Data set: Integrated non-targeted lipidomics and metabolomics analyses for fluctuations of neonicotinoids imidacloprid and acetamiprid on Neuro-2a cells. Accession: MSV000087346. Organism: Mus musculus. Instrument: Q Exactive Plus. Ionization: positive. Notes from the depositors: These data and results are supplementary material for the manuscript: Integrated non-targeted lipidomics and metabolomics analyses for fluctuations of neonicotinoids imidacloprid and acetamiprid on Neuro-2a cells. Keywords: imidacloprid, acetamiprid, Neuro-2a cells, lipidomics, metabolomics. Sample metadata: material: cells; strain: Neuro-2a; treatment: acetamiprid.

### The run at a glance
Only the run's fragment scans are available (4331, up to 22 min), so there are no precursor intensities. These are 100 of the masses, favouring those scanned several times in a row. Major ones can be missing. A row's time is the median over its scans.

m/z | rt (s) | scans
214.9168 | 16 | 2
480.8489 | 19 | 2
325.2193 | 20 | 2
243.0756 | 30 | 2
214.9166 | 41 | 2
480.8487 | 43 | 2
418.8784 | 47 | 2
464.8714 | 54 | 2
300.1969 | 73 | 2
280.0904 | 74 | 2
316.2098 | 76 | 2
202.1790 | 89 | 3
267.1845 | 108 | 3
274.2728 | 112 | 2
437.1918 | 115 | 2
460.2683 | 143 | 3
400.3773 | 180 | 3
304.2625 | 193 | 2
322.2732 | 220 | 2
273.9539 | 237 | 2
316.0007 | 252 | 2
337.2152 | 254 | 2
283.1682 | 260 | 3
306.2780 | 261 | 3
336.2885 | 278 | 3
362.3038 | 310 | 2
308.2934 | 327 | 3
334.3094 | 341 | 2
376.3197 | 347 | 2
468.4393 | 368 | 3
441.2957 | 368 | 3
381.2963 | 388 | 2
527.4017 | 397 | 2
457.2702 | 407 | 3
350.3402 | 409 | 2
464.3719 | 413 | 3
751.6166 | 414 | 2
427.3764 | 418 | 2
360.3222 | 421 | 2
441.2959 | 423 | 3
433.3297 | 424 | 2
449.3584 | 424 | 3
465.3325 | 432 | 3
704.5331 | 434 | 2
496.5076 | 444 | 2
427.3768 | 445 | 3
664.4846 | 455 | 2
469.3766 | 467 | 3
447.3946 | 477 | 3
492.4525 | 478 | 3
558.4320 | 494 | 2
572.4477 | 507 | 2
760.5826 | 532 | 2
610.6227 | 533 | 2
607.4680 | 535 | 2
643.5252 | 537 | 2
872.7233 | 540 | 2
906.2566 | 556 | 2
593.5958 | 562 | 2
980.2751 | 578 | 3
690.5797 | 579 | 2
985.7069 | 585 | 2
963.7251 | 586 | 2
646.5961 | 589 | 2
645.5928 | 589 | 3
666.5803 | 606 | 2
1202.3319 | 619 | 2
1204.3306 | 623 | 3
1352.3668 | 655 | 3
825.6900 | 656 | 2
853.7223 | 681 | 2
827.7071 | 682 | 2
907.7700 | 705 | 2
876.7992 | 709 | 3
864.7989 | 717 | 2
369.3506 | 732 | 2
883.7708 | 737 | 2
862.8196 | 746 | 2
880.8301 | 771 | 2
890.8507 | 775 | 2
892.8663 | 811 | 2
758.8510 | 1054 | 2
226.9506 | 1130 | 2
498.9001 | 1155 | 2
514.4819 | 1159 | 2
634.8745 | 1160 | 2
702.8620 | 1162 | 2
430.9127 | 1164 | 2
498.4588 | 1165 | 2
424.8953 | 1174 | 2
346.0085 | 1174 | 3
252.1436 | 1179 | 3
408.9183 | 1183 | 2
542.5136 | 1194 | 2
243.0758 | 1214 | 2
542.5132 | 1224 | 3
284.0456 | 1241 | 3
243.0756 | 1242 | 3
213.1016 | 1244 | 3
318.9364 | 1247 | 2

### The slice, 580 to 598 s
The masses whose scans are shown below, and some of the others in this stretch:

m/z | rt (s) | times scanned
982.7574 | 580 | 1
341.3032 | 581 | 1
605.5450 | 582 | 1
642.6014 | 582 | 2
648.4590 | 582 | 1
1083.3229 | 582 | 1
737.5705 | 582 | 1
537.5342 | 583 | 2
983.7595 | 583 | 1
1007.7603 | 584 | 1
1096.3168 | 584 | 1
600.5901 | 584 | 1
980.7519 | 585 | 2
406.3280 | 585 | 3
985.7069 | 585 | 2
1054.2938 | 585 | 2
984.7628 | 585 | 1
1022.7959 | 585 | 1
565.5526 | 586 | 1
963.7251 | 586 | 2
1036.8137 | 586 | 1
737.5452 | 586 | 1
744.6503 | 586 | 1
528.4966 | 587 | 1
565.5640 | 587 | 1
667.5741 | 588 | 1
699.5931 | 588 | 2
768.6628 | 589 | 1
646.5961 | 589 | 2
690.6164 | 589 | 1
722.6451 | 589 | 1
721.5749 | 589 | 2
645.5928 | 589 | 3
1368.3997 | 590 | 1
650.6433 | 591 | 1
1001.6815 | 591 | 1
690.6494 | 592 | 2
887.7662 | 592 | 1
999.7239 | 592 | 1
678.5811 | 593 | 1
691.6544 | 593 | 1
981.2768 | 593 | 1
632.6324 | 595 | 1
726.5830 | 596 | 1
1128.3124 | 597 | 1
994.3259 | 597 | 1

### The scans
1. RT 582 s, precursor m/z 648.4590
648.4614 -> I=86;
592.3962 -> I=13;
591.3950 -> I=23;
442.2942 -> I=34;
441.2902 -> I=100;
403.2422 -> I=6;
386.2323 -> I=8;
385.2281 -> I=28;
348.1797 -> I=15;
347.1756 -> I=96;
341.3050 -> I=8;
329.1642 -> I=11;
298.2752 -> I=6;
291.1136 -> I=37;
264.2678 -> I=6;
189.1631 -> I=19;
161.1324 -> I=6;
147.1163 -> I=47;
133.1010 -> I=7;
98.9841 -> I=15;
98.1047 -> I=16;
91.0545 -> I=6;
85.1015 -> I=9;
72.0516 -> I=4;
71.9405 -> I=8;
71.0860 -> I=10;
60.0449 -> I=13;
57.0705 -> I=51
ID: Ion C42H64O3P+, likely [M+H]+ of C42H63O3P; structure open. Estimated probability 0.85. Class: Benzene and substituted derivatives. What was isolated is the M+1 isotope of that ion.

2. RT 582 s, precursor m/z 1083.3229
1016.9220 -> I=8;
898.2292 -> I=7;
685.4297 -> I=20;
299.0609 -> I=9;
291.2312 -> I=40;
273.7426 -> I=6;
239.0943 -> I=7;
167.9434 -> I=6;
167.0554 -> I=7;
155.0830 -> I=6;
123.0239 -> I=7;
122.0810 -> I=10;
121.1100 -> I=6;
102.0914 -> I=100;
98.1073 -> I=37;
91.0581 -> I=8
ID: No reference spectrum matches. Formula: undetermined. Low-mass fragments fit 122.0810 C4H12NO3+, 102.0914 C5H12NO+.

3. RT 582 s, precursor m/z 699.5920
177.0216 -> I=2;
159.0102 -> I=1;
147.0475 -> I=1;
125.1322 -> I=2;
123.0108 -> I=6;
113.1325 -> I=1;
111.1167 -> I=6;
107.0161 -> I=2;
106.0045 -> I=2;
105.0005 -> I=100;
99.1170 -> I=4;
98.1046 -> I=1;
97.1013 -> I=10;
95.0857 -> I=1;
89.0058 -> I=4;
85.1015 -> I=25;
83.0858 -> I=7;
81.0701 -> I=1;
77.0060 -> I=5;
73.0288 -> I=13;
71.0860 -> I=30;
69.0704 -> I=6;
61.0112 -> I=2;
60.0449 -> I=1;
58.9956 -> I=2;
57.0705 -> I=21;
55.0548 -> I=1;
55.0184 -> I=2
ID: Ion formula probably C42H83O5S+. Estimated probability 0.89. Class: Carboxylic acids and derivatives.
Assigned peaks: 123.0108: C3H7O3S+; 111.1167: C8H15+; 105.0005: C3H5O2S+; 97.1013: C7H13+; 89.0058: C3H5OS+; 85.1015: C6H13+; 83.0858: C6H11+; 77.0060: C2H5OS+; 73.0288: C3H5O2+; 71.0860: C5H11+; 69.0704: C5H9+; 57.0705: C4H9+

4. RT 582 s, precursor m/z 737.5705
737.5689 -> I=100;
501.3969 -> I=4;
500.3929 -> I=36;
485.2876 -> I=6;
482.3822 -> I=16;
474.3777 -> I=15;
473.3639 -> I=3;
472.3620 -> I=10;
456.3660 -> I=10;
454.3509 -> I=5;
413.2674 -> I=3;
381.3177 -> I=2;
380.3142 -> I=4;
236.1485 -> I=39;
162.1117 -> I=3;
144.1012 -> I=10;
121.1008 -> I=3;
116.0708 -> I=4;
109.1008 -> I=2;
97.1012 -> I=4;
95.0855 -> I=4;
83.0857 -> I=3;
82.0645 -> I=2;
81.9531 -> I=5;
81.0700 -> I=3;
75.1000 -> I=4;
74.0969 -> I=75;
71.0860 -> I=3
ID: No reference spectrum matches. Formula: undetermined. Low-mass fragments fit 116.0708 C5H10NO2+, 95.0855 C7H11+, 74.0969 C4H12N+.

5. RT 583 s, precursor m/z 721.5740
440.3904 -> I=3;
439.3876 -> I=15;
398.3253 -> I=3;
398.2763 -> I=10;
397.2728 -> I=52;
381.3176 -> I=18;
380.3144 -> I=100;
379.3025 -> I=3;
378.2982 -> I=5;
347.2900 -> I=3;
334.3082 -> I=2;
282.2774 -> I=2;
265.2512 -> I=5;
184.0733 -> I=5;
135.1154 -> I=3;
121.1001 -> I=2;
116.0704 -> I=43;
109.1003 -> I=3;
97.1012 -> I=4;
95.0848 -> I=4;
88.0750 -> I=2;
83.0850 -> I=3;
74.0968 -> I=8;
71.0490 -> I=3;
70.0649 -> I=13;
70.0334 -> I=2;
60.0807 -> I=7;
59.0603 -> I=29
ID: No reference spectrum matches. Formula: undetermined. Low-mass fragments fit 116.0704 C5H10NO2+, 74.0968 C4H12N+, 70.0649 C4H8N+, 60.0807 C3H10N+, 59.0603 C2H7N2+.

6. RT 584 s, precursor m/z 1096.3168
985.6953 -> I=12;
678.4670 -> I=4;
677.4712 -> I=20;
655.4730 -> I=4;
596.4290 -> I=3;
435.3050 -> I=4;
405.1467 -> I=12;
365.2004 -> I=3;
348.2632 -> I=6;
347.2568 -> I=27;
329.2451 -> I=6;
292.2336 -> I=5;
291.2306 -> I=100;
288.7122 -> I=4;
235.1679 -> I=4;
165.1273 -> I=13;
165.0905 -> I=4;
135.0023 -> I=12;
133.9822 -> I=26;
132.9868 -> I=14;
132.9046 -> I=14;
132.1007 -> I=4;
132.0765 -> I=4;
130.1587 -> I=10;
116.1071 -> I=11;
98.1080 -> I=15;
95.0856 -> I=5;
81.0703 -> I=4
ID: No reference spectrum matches. Formula: undetermined. Low-mass fragments fit 165.1273 C11H17O+, 130.1587 C8H20N+, 116.1071 C6H14NO+, 95.0856 C7H11+.

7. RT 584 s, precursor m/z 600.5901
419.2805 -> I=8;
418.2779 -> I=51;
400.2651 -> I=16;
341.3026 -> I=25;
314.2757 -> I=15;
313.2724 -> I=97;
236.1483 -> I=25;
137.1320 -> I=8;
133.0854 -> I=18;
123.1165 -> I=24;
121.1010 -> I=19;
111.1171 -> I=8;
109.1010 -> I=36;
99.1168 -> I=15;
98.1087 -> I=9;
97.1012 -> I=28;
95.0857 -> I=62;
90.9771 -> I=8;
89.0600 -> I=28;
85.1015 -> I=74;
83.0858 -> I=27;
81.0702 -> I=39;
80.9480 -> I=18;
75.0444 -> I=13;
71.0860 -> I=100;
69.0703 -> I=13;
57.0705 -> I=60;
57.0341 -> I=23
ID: [M+NH4]+ of C37H74O4; a weak lead is 2,3-dihydroxypropyl 6,6-bis(6-methylheptyl)octadecanoate, CCCCCCCCCCCCC(CCCCCC(C)C)(CCCCCC(C)C)CCCCC(=O)OCC(O)CO or something close to it. Estimated probability 0.50. Class: Glycerolipids.
Assigned peaks: 313.2724: C19H37O3+; 137.1320: C10H17+; 111.1171: C8H15+; 109.1010: C8H13+; 99.1168: C7H15+; 97.1012: C7H13+; 95.0857: C7H11+; 85.1015: C6H13+; 83.0858: C6H11+; 81.0702: C6H9+; 75.0444: C3H7O2+; 71.0860: C5H11+; 69.0703: C5H9+; 57.0705: C4H9+; 57.0341: C3H5O+

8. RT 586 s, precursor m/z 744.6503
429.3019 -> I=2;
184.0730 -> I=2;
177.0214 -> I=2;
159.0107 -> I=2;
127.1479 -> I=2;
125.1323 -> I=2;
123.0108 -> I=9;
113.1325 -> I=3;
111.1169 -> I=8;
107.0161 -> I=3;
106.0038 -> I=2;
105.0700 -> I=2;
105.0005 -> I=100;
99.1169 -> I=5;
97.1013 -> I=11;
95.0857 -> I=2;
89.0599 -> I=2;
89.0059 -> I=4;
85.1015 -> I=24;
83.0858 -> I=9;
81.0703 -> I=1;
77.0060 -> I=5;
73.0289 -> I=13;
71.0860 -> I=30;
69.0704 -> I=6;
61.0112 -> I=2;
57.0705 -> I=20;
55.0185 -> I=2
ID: Ion C44H90NO5S+, likely [M+NH4]+ of C44H86O5S; structure open. Estimated probability 0.78.
Assigned peaks: 123.0108: C3H7O3S+; 111.1169: C8H15+; 105.0005: C3H5O2S+; 99.1169: C7H15+; 97.1013: C7H13+; 89.0059: C3H5OS+; 85.1015: C6H13+; 83.0858: C6H11+; 77.0060: C2H5OS+; 73.0289: C3H5O2+; 71.0860: C5H11+; 69.0704: C5H9+; 57.0705: C4H9+

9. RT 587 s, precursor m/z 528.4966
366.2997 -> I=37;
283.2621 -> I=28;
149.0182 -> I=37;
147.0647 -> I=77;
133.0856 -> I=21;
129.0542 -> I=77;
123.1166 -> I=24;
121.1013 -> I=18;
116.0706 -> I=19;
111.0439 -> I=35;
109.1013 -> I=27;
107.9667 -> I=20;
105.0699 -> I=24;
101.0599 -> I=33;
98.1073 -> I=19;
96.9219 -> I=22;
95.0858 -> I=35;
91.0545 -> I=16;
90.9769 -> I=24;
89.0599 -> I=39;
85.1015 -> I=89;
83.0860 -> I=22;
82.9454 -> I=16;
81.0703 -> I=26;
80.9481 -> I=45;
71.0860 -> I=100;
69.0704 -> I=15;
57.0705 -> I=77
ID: Ion formula probably C32H66NO4+. Another ion of the same compound would help confirm this. Estimated probability 0.65.
Assigned peaks: 283.2621: C18H35O2+; 147.0647: C6H11O4+; 129.0542: C6H9O3+; 111.0439: C6H7O2+; 109.1013: C8H13+; 105.0699: C8H9+; 101.0599: C5H9O2+; 95.0858: C7H11+; 91.0545: C7H7+; 85.1015: C6H13+; 83.0860: C6H11+; 81.0703: C6H9+; 71.0860: C5H11+; 69.0704: C5H9+; 57.0705: C4H9+

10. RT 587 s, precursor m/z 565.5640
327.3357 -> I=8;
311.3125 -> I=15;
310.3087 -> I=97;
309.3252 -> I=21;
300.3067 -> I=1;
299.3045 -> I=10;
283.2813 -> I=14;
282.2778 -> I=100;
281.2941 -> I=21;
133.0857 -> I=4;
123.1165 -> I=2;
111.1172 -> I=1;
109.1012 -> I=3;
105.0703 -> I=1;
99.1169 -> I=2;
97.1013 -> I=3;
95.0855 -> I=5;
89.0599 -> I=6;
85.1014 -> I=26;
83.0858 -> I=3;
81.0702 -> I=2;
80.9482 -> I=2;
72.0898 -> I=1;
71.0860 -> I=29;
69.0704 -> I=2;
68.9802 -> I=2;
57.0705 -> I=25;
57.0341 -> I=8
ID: Likely N-[2-(hexadecanoylamino)ethyl]octadecanamide, CCCCCCCCCCCCCCCCCC(=O)NCCNC(=O)CCCCCCCCCCCCCCC or a close isomer (C36H72N2O2, [M+H]+). Estimated probability 0.71.
Assigned peaks: 327.3357: C20H43N2O+; 309.3252: C20H41N2+; 299.3045: C18H39N2O+; 282.2778: C18H36NO+; 281.2941: C18H37N2+; 95.0855: C7H11+; 85.1014: C6H13+; 71.0860: C5H11+; 57.0705: C4H9+; 57.0341: C3H5O+

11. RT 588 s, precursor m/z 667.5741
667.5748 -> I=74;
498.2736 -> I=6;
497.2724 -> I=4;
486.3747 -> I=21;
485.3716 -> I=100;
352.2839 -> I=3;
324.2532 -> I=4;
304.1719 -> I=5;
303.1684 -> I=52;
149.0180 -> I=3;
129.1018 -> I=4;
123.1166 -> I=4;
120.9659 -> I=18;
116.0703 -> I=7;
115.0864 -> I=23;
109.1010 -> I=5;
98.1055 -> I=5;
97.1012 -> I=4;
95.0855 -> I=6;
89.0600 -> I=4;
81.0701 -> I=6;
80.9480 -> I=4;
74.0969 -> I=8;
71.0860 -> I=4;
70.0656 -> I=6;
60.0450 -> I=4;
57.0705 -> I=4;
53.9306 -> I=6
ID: Ion C39H81NaO4P+, likely [M+Na]+ of C39H81O4P; structure open. Estimated probability 0.71. Class: Organic phosphoric acids and derivatives. Another ion of the same compound would help confirm this.
Assigned peaks: 667.5748: precursor; 485.3716: C26H55NaO4P+; 303.1684: C13H29NaO4P+; 109.1010: C8H13+; 95.0855: C7H11+; 81.0701: C6H9+; 71.0860: C5H11+; 57.0705: C4H9+

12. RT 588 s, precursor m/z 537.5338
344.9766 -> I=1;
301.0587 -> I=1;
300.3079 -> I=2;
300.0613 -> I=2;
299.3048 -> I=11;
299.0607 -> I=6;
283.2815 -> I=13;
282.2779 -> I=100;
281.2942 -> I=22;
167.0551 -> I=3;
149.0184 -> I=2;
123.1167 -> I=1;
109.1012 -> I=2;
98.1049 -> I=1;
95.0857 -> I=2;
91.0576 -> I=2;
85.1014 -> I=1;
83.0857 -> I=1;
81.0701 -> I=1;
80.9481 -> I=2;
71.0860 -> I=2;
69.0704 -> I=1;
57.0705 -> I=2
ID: Likely N-[2-(hexadecanoylamino)ethyl]hexadecanamide, CCCCCCCCCCCCCCCC(=O)NCCNC(=O)CCCCCCCCCCCCCCC or a close isomer (C34H68N2O2, [M+H]+). Estimated probability 0.72. Class: Fatty Acyls.
Assigned peaks: 299.3048: C18H39N2O+; 282.2779: C18H36NO+; 281.2942: C18H37N2+

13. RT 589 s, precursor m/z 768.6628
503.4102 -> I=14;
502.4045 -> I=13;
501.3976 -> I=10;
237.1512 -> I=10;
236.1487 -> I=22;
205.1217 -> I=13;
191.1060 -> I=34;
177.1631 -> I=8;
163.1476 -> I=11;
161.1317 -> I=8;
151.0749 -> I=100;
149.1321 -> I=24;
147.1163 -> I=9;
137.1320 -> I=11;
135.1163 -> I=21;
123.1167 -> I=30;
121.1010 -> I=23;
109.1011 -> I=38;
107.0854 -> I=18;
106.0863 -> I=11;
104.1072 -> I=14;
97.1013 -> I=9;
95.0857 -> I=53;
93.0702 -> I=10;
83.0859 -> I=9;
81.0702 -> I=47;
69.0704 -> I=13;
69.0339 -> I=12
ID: Ion C53H86NO2+, likely [M+NH4]+ of C53H82O2; structure open. Estimated probability 0.71.
Possible structures for C53H82O2 [M+NH4]+ (probability): plastochromanol 8, CC(C)=CCCC(C)=CCCC(C)=CCCC(C)=CCCC(C)=CCCC(C)=CCCC(C)=CCCC(C)=CCCC1(C)CCc2cc(O)c(C)c(C)c2O1, p=25%; plastoquinol-9, CC(C)=CCCC(C)=CCCC(C)=CCCC(C)=CCCC(C)=CCCC(C)=CCCC(C)=CCCC(C)=CCCC(C)=CCc1cc(O)c(C)c(C)c1O, p=22%; none of these, p=53%
Assigned peaks: 503.4102: C35H53NO+•; 502.4045: C35H52NO+; 501.3976: C35H51NO+•; 205.1217: C13H17O2+; 191.1060: C12H15O2+; 177.1631: C13H21+; 163.1476: C12H19+; 161.1317: C12H17+; 151.0749: C9H11O2+; 149.1321: C11H17+; 147.1163: C11H15+; 137.1320: C10H17+; 135.1163: C10H15+; 109.1011: C8H13+; 107.0854: C8H11+; 97.1013: C7H13+; 95.0857: C7H11+; 93.0702: C7H9+; 83.0859: C6H11+; 81.0702: C6H9+; 69.0704: C5H9+; 69.0339: C4H5O+

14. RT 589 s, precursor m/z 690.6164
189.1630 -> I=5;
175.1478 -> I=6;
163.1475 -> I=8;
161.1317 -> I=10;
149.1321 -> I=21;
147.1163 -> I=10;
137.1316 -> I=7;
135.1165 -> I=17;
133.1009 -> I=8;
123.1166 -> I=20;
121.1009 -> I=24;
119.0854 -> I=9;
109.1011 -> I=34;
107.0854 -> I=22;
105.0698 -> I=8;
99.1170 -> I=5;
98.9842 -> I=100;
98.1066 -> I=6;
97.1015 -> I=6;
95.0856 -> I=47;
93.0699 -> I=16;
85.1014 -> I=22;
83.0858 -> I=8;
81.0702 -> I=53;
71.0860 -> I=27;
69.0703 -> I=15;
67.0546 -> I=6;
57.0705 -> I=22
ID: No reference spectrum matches. Formula: undetermined. Low-mass fragments fit 163.1475 C12H19+, 161.1317 C12H17+, 149.1321 C11H17+, 147.1163 C11H15+, 135.1165 C10H15+, 133.1009 C10H13+, 119.0854 C9H11+, 109.1011 C8H13+, 107.0854 C8H11+, 105.0698 C8H9+, 99.1170 C7H15+, 97.1015 C7H13+, 95.0856 C7H11+, 93.0699 C7H9+, 85.1014 C6H13+, 83.0858 C6H11+, 81.0702 C6H9+, 71.0860 C5H11+, 69.0703 C5H9+, 67.0546 C5H7+, 57.0705 C4H9+.

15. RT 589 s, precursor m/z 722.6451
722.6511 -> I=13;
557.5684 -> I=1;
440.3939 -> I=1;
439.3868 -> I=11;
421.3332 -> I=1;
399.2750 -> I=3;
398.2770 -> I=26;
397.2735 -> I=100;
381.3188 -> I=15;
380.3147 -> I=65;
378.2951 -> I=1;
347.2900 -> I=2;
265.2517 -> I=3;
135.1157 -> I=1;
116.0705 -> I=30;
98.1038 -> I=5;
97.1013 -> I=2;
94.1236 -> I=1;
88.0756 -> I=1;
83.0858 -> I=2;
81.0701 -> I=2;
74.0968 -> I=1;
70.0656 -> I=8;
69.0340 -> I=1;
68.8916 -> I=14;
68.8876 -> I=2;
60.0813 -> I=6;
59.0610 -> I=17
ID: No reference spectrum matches. Tentative formulas, best first: C45H88NO3S+ 0.72. Assuming C45H88NO3S+: fragments: 380.3147 C23H42NO3+, 116.0705 C5H10NO2+, 70.0656 C4H8N+, 60.0813 C3H10N+.

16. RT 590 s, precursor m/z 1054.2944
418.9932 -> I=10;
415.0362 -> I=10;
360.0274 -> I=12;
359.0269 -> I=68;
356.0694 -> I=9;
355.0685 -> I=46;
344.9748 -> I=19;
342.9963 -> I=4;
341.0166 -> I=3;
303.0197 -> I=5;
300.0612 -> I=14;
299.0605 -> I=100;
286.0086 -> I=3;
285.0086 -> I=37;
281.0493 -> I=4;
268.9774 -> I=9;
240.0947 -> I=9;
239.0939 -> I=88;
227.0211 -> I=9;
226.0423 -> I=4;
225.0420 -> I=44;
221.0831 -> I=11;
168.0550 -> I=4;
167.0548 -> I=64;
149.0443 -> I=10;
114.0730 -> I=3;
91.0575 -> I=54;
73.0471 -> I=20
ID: Reads as siloxane background ion. Estimated probability 0.95.

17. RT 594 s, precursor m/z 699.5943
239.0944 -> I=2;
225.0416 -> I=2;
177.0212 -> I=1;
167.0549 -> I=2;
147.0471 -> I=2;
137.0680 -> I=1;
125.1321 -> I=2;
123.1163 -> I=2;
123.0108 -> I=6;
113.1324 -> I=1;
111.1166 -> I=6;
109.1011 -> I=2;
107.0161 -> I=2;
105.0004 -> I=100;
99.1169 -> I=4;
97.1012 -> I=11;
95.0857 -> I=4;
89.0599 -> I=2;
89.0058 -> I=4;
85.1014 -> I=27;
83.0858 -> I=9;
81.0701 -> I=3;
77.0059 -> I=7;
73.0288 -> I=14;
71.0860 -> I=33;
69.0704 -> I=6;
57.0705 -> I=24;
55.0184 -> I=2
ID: Ion formula probably C42H83O5S+. Estimated probability 0.89. Class: Carboxylic acids and derivatives.
Assigned peaks: 123.0108: C3H7O3S+; 111.1166: C8H15+; 105.0004: C3H5O2S+; 97.1012: C7H13+; 89.0058: C3H5OS+; 85.1014: C6H13+; 83.0858: C6H11+; 77.0059: C2H5OS+; 73.0288: C3H5O2+; 71.0860: C5H11+; 69.0704: C5H9+; 57.0705: C4H9+

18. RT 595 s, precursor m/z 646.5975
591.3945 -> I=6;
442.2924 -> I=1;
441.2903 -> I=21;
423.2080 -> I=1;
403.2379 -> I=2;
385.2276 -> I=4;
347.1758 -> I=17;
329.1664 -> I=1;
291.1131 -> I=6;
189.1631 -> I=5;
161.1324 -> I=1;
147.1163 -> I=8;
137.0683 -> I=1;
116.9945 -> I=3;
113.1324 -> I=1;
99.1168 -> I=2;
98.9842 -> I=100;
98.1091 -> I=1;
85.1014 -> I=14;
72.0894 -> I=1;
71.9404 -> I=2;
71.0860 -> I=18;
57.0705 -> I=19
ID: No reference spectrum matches. Formula: undetermined. Low-mass fragments fit 147.1163 C11H15+, 85.1014 C6H13+, 71.0860 C5H11+, 57.0705 C4H9+.

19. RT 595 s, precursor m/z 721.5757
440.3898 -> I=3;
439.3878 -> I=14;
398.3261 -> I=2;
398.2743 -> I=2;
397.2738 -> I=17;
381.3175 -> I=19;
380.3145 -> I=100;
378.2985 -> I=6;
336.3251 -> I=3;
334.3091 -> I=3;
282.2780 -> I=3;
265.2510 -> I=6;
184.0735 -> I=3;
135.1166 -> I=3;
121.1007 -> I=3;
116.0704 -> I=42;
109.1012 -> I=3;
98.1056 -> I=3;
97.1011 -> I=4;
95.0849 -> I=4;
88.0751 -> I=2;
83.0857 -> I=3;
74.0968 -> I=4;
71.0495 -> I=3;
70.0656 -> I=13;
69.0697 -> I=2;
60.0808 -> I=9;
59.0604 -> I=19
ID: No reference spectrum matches. Formula: undetermined. Low-mass fragments fit 116.0704 C5H10NO2+, 70.0656 C4H8N+, 60.0808 C3H10N+, 59.0604 C2H7N2+.

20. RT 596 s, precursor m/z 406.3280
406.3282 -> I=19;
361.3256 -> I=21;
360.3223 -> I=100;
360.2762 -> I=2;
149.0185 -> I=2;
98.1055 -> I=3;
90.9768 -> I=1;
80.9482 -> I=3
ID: Ion C23H45NNaO3+, likely [M+Na]+ of C23H45NO3; structure open. Another ion of the same compound would help confirm this. Estimated probability 0.86.
Assigned peaks: 406.3282: precursor; 360.3223: C22H43NNaO+ loss of CH2O2

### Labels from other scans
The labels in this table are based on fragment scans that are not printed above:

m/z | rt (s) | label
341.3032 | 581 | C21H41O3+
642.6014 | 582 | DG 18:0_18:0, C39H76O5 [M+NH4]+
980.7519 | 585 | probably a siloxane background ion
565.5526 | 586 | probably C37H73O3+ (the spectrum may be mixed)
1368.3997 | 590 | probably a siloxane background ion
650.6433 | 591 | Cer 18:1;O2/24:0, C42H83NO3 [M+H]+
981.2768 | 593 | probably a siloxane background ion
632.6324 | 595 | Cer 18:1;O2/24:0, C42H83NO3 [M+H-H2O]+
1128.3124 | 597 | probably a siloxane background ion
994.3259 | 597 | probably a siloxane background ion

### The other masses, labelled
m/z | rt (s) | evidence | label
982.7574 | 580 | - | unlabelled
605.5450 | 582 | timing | probably [M+Na]+ of the molecule that gives 600.5901 (C37H74O4)
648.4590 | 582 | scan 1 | perhaps an isotope peak of C42H64O3P+
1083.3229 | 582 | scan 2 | unlabelled
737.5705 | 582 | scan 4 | unlabelled
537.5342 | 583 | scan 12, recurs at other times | likely N-[2-(hexadecanoylamino)ethyl]hexadecanamide or an isomer, C34H68N2O2 [M+H]+, usually a lab contaminant (perhaps background, or a peak's tail)
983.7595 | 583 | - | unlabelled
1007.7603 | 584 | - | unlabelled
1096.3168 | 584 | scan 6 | unlabelled
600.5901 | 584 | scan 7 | tentatively 2,3-dihydroxypropyl 6,6-bis(6-methylheptyl)octadecanoate or an isomer, C37H74O4 [M+NH4]+
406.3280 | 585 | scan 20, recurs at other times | probably C23H45NO3 [M+Na]+ (perhaps background, or a peak's tail)
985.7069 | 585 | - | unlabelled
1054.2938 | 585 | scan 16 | probably a siloxane background ion
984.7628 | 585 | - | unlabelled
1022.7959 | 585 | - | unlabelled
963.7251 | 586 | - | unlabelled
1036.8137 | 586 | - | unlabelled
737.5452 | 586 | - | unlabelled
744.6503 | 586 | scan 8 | probably C44H86O5S [M+NH4]+
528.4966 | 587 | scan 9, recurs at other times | tentatively C32H66NO4+ (perhaps background, or a peak's tail)
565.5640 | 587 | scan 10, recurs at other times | likely N-[2-(hexadecanoylamino)ethyl]octadecanamide or an isomer, C36H72N2O2 [M+H]+, usually a lab contaminant (perhaps background, or a peak's tail)
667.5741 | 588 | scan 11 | probably C39H81O4P [M+Na]+
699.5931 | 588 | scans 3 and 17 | tentatively C42H83O5S+
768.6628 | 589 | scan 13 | probably C53H82O2 [M+NH4]+
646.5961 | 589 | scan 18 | unlabelled
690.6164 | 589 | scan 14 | unlabelled
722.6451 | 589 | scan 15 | unlabelled
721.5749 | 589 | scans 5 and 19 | unlabelled
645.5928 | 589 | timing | probably [M+H]+ of the molecule that gives 667.5741 (C39H81O4P)
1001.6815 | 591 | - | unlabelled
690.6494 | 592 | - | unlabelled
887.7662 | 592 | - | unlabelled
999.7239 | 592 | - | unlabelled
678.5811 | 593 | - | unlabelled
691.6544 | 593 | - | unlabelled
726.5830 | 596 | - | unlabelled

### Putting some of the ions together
- At 584 s, 2 masses probably come from one molecule, tentatively 2,3-dihydroxypropyl 6,6-bis(6-methylheptyl)octadecanoate or an isomer (C37H74O4): 600.5901 [M+NH4]+ and 605.5450 [M+Na]+.
- At 588 s, 2 masses probably come from one molecule, C39H81O4P: 667.5741 [M+Na]+ and 645.5928 [M+H]+.